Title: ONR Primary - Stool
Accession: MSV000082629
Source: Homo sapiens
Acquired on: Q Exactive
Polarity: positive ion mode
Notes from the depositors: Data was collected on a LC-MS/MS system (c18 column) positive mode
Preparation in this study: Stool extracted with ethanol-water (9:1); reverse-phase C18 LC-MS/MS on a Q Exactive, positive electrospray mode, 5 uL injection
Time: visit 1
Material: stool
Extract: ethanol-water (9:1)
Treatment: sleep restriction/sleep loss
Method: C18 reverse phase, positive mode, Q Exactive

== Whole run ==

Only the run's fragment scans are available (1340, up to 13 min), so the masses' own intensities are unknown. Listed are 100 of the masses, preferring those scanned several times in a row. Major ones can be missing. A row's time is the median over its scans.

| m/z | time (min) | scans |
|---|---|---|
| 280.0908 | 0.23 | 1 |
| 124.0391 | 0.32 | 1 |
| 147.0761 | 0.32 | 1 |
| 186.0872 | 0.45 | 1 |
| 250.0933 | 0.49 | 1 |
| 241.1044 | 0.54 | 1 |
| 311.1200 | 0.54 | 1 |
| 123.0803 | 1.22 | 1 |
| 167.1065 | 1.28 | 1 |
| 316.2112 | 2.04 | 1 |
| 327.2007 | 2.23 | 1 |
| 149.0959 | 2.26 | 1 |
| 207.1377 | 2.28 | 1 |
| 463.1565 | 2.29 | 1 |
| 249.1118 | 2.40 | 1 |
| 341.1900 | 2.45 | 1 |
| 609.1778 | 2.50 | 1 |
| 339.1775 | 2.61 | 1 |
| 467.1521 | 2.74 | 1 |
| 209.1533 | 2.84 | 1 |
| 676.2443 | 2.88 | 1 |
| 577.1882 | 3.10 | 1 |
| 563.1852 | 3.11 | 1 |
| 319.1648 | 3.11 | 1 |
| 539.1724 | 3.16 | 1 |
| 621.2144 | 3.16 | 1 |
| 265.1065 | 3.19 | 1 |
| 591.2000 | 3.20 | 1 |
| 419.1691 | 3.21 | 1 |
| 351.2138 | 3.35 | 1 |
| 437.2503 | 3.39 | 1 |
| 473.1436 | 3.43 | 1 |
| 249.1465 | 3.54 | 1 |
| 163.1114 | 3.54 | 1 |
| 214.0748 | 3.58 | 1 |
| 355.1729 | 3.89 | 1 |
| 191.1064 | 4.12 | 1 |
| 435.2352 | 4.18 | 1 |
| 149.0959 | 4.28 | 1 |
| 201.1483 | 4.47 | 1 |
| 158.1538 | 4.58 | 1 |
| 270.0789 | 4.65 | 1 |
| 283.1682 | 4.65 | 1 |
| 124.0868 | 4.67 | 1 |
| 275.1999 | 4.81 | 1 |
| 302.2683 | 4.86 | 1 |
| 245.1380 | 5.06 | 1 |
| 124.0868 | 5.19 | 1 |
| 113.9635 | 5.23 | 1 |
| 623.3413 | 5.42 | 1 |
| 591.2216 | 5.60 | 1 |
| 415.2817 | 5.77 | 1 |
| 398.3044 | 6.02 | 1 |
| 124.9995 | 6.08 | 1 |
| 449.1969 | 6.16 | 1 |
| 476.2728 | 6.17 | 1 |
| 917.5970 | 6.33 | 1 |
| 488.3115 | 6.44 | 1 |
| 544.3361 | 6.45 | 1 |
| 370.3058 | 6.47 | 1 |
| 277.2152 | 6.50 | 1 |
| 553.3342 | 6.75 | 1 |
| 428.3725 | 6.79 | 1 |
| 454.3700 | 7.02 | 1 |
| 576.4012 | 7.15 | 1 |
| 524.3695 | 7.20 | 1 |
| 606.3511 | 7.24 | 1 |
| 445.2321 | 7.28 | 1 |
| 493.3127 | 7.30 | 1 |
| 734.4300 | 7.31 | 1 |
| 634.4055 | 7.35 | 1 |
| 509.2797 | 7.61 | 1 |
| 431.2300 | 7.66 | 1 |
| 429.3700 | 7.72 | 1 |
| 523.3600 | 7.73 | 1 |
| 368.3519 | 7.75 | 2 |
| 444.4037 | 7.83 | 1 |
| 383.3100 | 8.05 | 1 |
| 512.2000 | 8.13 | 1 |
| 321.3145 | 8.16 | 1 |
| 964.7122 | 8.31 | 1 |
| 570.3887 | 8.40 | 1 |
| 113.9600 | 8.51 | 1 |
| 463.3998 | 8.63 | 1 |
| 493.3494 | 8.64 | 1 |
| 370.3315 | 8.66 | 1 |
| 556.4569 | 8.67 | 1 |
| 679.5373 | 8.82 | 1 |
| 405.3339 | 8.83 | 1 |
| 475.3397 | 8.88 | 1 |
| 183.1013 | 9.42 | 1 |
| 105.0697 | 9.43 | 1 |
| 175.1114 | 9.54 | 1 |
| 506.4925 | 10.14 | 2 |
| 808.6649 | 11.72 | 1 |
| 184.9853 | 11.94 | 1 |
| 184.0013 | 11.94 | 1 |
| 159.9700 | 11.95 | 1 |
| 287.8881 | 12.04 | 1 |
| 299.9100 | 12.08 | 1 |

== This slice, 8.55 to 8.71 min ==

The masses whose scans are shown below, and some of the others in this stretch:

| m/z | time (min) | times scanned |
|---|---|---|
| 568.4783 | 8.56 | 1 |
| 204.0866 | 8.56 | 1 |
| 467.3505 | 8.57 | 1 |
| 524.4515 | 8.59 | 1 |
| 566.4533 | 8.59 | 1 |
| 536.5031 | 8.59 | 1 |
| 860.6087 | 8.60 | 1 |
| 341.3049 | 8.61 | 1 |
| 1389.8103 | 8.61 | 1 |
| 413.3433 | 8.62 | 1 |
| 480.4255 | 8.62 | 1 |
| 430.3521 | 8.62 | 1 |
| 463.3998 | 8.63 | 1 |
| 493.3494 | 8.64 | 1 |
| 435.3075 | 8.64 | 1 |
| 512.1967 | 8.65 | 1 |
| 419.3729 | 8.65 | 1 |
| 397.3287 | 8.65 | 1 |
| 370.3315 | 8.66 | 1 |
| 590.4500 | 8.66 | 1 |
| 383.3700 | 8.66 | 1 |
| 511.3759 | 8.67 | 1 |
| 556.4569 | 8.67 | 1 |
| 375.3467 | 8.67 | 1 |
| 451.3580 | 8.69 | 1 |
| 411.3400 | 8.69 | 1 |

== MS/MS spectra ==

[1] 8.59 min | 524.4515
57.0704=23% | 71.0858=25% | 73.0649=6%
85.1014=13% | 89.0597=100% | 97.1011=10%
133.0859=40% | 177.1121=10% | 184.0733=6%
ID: Fragment formulas: 71.0858 C5H11+, 57.0704 C4H9+. Tentatively CCCCCCCCCCCCCCCCOCCOCCOCCOCCOCCOCCO or a related isomer (C28H58O7, [M+NH4]+). Class: Organooxygen compounds.

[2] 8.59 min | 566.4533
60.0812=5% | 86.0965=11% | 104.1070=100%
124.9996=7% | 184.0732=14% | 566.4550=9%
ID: The ion is C30H65NO6P+. Class: Glycerophospholipids.

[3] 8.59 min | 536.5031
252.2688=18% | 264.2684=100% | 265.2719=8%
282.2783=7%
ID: Cer 18:1;O2/16:1, C34H65NO3, [M+H]+; ceramide by its class-specific fragments.

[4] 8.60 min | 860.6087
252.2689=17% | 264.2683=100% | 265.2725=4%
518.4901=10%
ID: A weak lead: Hex2Cer 34:2;O2, C46H85NO13, [M+H]+.

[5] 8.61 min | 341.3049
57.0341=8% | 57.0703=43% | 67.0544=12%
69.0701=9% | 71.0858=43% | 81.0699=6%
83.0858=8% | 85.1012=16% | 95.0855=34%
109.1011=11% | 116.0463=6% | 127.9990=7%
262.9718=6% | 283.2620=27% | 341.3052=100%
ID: Fragment formulas: 95.0855 C7H11+, 71.0858 C5H11+, 57.0703 C4H9+. The ion is C21H41O3+. Class: Glycerolipids.

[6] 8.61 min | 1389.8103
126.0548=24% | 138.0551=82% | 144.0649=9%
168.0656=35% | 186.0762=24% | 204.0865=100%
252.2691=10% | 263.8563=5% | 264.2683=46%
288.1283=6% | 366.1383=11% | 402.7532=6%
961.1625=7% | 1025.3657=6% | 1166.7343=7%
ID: Fragments: 204.0865 C8H14NO5+, 138.0551 C7H8NO2+. Likely formula C66H120N2O28 ([M+H]+, ion C66H121N2O28+). Class: Sphingolipids.

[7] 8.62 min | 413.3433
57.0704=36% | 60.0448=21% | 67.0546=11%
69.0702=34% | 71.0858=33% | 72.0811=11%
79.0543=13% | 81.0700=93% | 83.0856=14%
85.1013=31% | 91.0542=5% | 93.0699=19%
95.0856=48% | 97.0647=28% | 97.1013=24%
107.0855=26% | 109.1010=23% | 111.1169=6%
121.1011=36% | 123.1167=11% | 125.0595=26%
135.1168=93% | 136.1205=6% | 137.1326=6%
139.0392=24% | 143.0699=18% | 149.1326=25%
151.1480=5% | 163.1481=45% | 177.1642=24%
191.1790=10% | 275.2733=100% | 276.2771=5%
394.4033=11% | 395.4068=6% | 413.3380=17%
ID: The ion is C28H45O2+.

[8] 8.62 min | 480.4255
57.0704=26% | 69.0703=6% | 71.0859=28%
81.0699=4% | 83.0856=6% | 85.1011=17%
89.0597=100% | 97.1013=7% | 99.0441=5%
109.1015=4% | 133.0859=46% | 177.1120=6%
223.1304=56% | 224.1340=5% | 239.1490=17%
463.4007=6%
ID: Assigned ions: 71.0859 C5H11+, 57.0704 C4H9+. Likely formula C26H54O6 ([M+NH4]+, ion C26H58NO6+). Class: Organooxygen compounds.
Structure candidates for C26H54O6 [M+NH4]+, most likely first:
2-[2-[2-[2-(2-hexadecoxyethoxy)ethoxy]ethoxy]ethoxy]ethanol, CCCCCCCCCCCCCCCCOCCOCCOCCOCCOCCO 0.48
other 0.52

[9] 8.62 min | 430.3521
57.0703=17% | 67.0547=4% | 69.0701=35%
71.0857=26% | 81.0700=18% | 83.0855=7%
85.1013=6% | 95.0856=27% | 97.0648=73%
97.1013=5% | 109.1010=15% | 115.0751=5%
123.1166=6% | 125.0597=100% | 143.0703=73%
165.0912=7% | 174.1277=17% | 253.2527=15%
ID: Best ion formula, uncertain: C24H48NO5+.

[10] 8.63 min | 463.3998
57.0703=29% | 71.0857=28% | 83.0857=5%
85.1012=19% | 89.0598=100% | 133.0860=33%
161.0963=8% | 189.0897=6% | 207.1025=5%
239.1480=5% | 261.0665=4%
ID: Comes out with scan 8, and the two masses fit one molecule, C26H54O6, as [M+NH4]+ there and [M+H]+ here. Tentatively 2-[2-[2-[2-(2-hexadecoxyethoxy)ethoxy]ethoxy]ethoxy]ethanol, CCCCCCCCCCCCCCCCOCCOCCOCCOCCOCCO or a related isomer (C26H54O6, [M+H]+). Class: Organooxygen compounds.
Structure candidates for C26H54O6 [M+H]+, most likely first:
2-[2-[2-[2-(2-hexadecoxyethoxy)ethoxy]ethoxy]ethoxy]ethanol, CCCCCCCCCCCCCCCCOCCOCCOCCOCCOCCO 0.38
other 0.62

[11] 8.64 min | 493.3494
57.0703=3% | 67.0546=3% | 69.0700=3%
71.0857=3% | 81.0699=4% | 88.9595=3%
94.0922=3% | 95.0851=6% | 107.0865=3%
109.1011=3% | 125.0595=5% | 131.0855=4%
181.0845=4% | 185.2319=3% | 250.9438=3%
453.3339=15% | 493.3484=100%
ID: Likely formula C27H50O6 ([M+Na]+, ion C27H50NaO6+).

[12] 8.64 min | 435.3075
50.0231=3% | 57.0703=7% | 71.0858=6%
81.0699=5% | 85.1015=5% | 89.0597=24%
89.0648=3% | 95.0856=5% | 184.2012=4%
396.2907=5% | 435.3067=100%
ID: Assigned ions: 85.1015 C6H13+, 81.0699 C6H9+, 71.0858 C5H11+, 57.0703 C4H9+. Best ion formula, uncertain: C24H44NaO5+.
Structure candidates for C24H44O5 [M+Na]+, most likely first:
CCCCCCCCCCCCCCCCC1(OC)C=CC(CC(=O)OC)OO1 0.43
other 0.57

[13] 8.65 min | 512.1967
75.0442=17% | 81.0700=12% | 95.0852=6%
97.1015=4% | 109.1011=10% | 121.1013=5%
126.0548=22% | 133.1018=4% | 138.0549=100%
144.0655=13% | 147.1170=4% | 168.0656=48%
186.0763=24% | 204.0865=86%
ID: The ion is C20H34NO14+. Class: Organooxygen compounds. May be an in-source fragment.

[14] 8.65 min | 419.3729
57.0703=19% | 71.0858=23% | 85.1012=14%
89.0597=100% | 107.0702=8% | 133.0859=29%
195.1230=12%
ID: Assigned ions: 195.1230 C8H19O5+, 107.0702 C4H11O3+, 85.1012 C6H13+, 71.0858 C5H11+, 57.0703 C4H9+. Likely formula C24H50O5 ([M+H]+, ion C24H51O5+). Class: Organooxygen compounds.
Structure candidates for C24H50O5 [M+H]+, most likely first:
2-[2-[2-(2-hexadecoxyethoxy)ethoxy]ethoxy]ethanol, CCCCCCCCCCCCCCCCOCCOCCOCCOCCO 0.49
other 0.51

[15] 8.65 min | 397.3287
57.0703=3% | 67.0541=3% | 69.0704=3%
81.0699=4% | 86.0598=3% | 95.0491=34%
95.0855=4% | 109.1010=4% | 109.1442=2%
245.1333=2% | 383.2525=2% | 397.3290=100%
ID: Fragments: 95.0855 C7H11+, 95.0491 C6H7O+, 81.0699 C6H9+. Best ion formula, uncertain: C22H46NaO4+.
Structure candidates for C22H46O4 [M+Na]+, most likely first:
2-[2-(2-hexadecoxyethoxy)ethoxy]ethanol, CCCCCCCCCCCCCCCCOCCOCCOCCO 0.07
1-o-(2r-hydroxy-nonadecyl)-glycerol, CCCCCCCCCCCCCCCCCC(O)COCC(O)CO 0.07
other 0.86

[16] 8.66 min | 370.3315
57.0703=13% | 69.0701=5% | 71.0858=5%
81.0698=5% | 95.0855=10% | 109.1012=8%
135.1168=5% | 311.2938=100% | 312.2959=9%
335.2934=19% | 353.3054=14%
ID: Fragment formulas: 353.3054 C22H41O3+, 335.2934 C22H39O2+, 311.2938 C20H39O2+, 109.1012 C8H13+, 95.0855 C7H11+, 57.0703 C4H9+. Likely formula C22H40O3 ([M+NH4]+, ion C22H44NO3+).
Structure candidates for C22H40O3 [M+NH4]+, most likely first:
3-octadecyloxolane-2,5-dione, CCCCCCCCCCCCCCCCCCC1CC(=O)OC1=O 0.06
7-pentadecyl-2,6-dioxabicyclo[3.3.1]nonan-3-one, CCCCCCCCCCCCCCCC1CC2CC(CC(=O)O2)O1 0.04
3-heptadecyl-3-methyloxolane-2,5-dione, CCCCCCCCCCCCCCCCCC1(C)CC(=O)OC1=O 0.03
other 0.87

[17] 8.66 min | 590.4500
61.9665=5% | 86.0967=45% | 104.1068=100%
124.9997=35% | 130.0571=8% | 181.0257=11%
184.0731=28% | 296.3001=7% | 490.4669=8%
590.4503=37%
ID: The ion is C32H65NO6P+. Class: Glycerophospholipids.

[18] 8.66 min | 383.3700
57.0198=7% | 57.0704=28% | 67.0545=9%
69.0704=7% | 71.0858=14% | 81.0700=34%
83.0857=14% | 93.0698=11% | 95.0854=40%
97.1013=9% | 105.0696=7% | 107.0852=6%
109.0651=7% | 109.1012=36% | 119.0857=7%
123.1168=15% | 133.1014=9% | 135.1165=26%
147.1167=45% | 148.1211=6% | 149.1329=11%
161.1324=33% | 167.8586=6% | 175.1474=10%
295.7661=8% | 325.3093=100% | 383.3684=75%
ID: Fragments with one fitting formula: 161.1324 C12H17+, 147.1167 C11H15+, 109.1012 C8H13+, 95.0854 C7H11+, 81.0700 C6H9+. Formula: undetermined. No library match.

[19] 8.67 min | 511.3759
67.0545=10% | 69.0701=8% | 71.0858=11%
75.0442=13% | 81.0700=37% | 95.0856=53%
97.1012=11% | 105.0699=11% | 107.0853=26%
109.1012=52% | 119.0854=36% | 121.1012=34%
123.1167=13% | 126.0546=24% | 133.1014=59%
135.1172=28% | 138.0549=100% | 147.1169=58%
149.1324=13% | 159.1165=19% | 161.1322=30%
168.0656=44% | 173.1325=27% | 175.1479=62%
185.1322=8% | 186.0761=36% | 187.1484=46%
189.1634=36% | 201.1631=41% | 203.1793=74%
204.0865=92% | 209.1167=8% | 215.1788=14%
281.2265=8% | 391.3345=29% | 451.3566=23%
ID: Neutral losses: C2H4O2 to 451.3566. Peaks explained: 203.1793 C15H23+, 175.1479 C13H19+. The ion is C33H51O4+.

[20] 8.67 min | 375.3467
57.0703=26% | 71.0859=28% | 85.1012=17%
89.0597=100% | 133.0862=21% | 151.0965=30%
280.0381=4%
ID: Fragments: 151.0965 C6H15O4+, 85.1012 C6H13+, 71.0859 C5H11+, 57.0703 C4H9+. Tentatively 1-[2-[2-(2-butoxyethoxy)ethoxy]ethoxy]dodecane, CCCCCCCCCCCCOCCOCCOCCOCCCC or a related isomer (C22H46O4, [M+H]+).

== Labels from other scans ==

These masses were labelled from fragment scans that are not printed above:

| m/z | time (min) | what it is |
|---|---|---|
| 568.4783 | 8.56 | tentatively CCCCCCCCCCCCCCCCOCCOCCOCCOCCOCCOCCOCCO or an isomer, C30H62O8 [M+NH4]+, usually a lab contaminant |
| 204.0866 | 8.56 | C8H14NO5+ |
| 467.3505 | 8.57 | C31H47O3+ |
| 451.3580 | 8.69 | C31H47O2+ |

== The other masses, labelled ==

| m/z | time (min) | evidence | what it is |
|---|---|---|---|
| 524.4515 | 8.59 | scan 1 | tentatively CCCCCCCCCCCCCCCCOCCOCCOCCOCCOCCOCCO or an isomer, C28H58O7 [M+NH4]+, usually a lab contaminant |
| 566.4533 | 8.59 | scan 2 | C30H65NO6P+ |
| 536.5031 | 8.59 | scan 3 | Cer 18:1;O2/16:1, C34H65NO3 [M+H]+ |
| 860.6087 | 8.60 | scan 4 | tentatively Hex2Cer 34:2;O2, C46H85NO13 [M+H]+ |
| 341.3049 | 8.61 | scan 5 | C21H41O3+ |
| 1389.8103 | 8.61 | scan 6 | probably C66H120N2O28 [M+H]+ |
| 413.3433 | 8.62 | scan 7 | C28H45O2+ |
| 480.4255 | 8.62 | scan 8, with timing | probably [M+NH4]+ of the molecule that gives 463.3998 (C26H54O6), usually a lab contaminant |
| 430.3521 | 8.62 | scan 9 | tentatively C24H48NO5+ |
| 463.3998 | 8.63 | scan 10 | tentatively 2-[2-[2-[2-(2-hexadecoxyethoxy)ethoxy]ethoxy]ethoxy]ethanol or an isomer, C26H54O6 [M+H]+, usually a lab contaminant |
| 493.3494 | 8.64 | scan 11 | probably C27H50O6 [M+Na]+ |
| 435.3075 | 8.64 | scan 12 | tentatively C24H44NaO5+ |
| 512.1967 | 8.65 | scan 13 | C20H34NO14+ |
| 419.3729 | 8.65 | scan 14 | probably C24H50O5 [M+H]+ |
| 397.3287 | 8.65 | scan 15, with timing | probably [M+Na]+ of the molecule that gives 375.3467 (C22H46O4), usually a lab contaminant |
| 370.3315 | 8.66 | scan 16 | probably C22H40O3 [M+NH4]+ |
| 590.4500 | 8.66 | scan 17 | C32H65NO6P+ |
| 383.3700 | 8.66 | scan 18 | no label |
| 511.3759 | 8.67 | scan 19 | C33H51O4+ |
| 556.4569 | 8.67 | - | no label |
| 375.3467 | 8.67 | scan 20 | tentatively 1-[2-[2-(2-butoxyethoxy)ethoxy]ethoxy]dodecane or an isomer, C22H46O4 [M+H]+, usually a lab contaminant |
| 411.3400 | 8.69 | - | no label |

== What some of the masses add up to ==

- At 8.63 min, 2 masses probably come from one molecule, tentatively 2-[2-[2-[2-(2-hexadecoxyethoxy)ethoxy]ethoxy]ethoxy]ethanol or an isomer (C26H54O6), usually a lab contaminant: 463.3998 [M+H]+ and 480.4255 [M+NH4]+.
- At 8.67 min, 2 masses probably come from one molecule, tentatively 1-[2-[2-(2-butoxyethoxy)ethoxy]ethoxy]dodecane or an isomer (C22H46O4), usually a lab contaminant: 375.3467 [M+H]+ and 397.3287 [M+Na]+.